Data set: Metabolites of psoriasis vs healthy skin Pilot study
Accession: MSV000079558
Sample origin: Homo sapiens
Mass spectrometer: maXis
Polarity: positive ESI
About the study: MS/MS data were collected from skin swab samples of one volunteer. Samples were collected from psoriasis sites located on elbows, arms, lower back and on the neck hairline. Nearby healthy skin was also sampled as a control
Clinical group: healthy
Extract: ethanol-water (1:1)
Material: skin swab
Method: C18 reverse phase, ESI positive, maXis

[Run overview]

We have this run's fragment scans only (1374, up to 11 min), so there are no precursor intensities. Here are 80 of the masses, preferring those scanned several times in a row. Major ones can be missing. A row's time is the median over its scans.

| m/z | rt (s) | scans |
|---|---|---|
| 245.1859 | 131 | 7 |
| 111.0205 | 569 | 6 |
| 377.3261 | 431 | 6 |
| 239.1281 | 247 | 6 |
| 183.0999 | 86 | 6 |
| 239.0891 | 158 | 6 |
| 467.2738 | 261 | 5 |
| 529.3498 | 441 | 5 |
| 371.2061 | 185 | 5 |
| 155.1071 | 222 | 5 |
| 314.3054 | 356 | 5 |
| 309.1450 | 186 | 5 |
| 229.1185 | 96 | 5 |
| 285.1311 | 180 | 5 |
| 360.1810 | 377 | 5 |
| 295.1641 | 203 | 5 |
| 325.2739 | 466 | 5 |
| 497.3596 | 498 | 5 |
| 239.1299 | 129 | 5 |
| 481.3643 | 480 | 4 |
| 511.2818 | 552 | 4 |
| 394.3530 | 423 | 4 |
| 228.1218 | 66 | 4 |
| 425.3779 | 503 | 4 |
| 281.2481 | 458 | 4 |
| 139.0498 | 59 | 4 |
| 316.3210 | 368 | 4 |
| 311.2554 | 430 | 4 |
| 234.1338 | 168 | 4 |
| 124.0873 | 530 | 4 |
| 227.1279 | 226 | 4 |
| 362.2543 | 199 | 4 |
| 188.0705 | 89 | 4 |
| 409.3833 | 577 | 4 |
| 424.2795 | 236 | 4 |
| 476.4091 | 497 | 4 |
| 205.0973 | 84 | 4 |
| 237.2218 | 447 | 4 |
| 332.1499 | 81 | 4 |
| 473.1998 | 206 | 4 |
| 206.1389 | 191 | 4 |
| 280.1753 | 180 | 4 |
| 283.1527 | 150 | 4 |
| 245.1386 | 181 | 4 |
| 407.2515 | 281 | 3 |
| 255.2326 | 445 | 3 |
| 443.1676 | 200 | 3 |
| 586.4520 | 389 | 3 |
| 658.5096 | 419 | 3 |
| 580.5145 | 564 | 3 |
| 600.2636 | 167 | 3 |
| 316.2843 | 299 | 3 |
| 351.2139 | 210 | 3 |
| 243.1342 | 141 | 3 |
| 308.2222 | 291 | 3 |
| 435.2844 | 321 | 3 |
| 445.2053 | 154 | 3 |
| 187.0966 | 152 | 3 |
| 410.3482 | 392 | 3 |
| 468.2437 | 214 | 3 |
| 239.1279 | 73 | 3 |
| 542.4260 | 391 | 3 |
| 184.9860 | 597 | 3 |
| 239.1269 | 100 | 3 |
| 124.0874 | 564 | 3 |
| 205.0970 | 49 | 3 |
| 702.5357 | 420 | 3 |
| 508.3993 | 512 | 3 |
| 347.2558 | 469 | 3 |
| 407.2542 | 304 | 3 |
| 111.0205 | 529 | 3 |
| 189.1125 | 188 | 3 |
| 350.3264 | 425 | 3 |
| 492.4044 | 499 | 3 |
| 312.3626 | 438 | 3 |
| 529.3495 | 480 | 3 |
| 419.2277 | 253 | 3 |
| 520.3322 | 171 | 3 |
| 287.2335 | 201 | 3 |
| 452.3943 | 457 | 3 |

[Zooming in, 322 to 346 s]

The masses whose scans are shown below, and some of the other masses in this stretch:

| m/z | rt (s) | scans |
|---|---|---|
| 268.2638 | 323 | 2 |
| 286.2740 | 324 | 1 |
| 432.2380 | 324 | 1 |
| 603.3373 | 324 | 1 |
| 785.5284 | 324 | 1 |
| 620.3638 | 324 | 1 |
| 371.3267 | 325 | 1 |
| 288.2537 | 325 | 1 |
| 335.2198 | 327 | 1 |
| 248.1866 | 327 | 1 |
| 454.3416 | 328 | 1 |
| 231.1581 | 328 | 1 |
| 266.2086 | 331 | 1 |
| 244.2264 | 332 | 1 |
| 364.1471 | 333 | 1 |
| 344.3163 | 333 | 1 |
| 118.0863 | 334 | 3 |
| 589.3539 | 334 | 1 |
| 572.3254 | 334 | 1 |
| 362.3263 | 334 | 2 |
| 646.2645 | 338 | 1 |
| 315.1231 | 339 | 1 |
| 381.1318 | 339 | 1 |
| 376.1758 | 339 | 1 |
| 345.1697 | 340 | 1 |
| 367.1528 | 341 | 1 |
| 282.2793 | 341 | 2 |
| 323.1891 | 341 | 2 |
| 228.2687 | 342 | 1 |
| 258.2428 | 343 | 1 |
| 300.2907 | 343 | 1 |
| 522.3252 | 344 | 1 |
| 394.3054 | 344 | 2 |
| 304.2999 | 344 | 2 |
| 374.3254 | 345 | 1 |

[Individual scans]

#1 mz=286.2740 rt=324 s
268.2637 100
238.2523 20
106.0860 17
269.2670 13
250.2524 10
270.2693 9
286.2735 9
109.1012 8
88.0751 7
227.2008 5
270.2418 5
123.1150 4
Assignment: Fragment formulas: 268.2637 C17H34NO+, 238.2523 C16H32N+, 106.0860 C4H12NO2+. The ion is C17H36NO2+.

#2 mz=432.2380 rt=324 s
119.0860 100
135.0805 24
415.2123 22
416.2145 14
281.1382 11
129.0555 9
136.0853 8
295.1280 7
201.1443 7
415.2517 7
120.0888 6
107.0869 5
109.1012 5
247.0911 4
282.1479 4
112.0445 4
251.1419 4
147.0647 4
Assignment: The ion is C24H34NO6+.

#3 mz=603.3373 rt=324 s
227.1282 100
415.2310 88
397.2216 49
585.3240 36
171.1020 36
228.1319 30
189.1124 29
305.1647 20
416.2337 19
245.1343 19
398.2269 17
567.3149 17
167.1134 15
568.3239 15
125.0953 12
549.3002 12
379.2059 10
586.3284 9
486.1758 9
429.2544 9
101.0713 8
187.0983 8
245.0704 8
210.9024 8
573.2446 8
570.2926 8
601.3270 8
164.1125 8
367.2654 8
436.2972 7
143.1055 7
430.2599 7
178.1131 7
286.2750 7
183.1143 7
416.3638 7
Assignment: Assigned product ions: 415.2310 C21H35O8+, 397.2216 C21H33O7+, 227.1282 C12H19O4+. Tentative composition C30H51O12+.

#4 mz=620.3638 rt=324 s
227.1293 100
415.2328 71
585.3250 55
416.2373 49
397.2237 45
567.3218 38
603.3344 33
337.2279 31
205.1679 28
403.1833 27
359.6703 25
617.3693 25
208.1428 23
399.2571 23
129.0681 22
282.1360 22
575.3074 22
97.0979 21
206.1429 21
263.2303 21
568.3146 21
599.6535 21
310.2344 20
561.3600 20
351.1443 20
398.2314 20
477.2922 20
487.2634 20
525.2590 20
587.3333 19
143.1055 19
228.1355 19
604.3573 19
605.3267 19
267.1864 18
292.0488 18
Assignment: The ion is C30H54NO12+. A better scan would help confirm this.

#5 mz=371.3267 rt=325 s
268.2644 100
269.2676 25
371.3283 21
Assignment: Tentative composition C21H43N2O3+. A better scan would help confirm this.

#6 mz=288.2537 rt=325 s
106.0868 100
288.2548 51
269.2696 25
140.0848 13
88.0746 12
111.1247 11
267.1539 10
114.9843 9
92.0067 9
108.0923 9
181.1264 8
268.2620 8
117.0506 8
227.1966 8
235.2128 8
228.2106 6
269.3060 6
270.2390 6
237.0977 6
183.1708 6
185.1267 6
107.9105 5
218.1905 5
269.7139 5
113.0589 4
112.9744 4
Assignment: Assigned ions: 218.1905 C15H24N+, 113.0589 C6H9O2+, 106.0868 C4H12NO2+. [M+H]+ of C16H33NO3; a weak lead is Lauryl diethanolamide, CCCCCCCCCCCC(=O)N(CCO)CCO or something close to it.

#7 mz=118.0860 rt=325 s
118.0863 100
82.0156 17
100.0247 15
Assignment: Tentative composition C5H12NO2+. Possibly formed in the source.

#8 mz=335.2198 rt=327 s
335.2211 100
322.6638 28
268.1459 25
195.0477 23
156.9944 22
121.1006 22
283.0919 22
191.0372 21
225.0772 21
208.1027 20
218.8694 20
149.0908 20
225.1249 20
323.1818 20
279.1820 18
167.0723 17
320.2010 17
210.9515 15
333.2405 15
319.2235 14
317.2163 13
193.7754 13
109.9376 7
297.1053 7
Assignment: Tentative composition C18H32NaO4+. This ion alone may not settle the call. Much of the strong signal is not assigned to this ion.

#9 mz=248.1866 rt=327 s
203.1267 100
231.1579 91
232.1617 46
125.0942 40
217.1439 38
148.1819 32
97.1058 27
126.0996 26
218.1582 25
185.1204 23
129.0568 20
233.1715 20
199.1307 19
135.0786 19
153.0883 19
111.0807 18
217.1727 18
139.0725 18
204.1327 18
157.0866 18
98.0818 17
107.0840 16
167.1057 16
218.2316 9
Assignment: Peaks explained: 217.1439 C11H21O4+, 167.1057 C10H15O2+, 111.0807 C7H11O+. Tentative composition C12H26NO4+.

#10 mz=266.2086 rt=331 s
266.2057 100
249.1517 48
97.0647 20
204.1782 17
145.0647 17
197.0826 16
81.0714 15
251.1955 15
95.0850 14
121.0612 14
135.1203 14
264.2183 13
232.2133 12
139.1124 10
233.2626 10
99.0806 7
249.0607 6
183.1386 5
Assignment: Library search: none. Formula: undetermined. Fragments with one fitting formula: 99.0806 C6H11O+.

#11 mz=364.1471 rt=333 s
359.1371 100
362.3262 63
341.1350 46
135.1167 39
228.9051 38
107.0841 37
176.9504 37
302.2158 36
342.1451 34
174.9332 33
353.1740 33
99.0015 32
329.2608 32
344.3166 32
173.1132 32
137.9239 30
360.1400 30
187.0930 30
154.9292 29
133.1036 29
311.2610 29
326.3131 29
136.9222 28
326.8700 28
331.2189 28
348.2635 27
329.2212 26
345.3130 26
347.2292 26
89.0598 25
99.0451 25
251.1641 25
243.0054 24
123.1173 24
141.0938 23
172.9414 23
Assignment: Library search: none. Formula: undetermined. Fragments with one fitting formula: 135.1167 C10H15+, 123.1173 C9H15+, 89.0598 C4H9O2+. Often a marker: 89.0598 (polyethylene glycol unit); isomers are possible.

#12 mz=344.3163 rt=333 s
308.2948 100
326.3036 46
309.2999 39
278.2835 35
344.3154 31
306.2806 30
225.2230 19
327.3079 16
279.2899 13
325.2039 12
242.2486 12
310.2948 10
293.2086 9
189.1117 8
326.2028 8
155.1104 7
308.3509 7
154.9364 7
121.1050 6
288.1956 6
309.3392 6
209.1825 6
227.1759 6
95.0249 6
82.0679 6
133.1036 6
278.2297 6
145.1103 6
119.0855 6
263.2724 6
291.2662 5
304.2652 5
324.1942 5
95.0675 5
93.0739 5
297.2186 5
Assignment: Tentative composition C20H42NO3+. A better scan would help confirm this.

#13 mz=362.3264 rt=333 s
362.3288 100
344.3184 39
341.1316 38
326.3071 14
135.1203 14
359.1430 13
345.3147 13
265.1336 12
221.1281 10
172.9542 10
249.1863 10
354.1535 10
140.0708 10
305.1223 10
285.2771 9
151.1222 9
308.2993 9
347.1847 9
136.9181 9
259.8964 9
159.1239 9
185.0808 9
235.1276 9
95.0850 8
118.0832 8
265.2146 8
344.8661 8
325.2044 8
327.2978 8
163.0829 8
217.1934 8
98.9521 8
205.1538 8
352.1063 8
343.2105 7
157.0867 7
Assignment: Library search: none. Formula: undetermined. Fragments with one fitting formula: 159.1239 C6H15N4O+, 140.0708 C7H10NO2+, 95.0850 C7H11+.

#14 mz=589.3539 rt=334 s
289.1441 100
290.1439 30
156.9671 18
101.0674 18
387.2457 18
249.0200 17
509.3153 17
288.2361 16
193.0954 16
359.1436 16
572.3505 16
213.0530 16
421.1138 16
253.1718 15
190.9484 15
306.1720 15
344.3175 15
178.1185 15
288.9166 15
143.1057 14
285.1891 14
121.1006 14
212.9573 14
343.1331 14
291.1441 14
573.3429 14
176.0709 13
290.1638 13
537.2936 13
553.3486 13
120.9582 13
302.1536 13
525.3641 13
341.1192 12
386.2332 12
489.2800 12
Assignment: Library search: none. Formula: undetermined. Fragments with one fitting formula: 121.1006 C9H13+.

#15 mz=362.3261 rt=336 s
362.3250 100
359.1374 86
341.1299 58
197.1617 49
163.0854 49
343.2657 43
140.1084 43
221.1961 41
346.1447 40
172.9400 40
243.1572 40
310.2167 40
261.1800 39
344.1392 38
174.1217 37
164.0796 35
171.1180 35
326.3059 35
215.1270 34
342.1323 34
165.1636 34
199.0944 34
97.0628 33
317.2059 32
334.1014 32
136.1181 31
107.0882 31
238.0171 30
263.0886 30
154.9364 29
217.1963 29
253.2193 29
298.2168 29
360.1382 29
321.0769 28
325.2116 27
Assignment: Tentative composition C20H44NO4+. A better scan would help confirm this. Much of the strong signal is not assigned to this ion.

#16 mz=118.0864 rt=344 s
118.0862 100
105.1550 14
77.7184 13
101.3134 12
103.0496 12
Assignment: Tentative composition C5H12NO2+. A better scan would help confirm this.

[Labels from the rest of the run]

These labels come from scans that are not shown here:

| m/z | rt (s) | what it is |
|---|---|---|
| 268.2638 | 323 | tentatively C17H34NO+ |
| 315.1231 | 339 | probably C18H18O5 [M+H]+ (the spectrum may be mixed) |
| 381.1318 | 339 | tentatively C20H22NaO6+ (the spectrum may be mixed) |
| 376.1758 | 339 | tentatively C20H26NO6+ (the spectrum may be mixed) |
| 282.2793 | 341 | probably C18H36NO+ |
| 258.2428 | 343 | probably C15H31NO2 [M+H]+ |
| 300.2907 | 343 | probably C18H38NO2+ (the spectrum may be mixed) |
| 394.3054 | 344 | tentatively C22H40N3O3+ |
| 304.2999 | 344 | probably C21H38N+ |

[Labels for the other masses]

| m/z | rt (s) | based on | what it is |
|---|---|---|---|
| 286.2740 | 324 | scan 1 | C17H36NO2+ |
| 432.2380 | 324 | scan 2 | C24H34NO6+ |
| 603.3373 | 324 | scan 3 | tentatively C30H51O12+ |
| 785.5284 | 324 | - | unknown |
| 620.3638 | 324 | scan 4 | probably C30H54NO12+ |
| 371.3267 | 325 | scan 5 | tentatively C21H43N2O3+ |
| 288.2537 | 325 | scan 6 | tentatively Lauryl diethanolamide or an isomer, C16H33NO3 [M+H]+, usually a lab contaminant |
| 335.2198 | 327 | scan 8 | tentatively C18H32NaO4+ (the spectrum may be mixed) |
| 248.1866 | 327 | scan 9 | tentatively C12H26NO4+ |
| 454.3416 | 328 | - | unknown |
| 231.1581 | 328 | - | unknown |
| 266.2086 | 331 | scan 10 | unknown |
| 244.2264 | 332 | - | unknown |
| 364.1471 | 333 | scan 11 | unknown |
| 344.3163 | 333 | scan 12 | tentatively C20H42NO3+ |
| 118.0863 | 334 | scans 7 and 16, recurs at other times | tentatively C5H12NO2+ (perhaps background, or a peak's tail) |
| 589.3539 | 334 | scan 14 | unknown |
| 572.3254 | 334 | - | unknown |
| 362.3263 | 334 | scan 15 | tentatively C20H44NO4+ (the spectrum may be mixed) |
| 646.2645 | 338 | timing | probably [2M+NH4]+ of the molecule that gives 315.1231 (C18H18O5) |
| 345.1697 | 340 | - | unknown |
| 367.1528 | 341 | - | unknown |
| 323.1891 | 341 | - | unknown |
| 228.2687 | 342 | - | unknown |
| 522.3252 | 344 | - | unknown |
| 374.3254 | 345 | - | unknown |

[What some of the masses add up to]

- At 339 s, 2 masses probably come from one molecule, C18H18O5: 315.1231 [M+H]+ and 646.2645 [2M+NH4]+.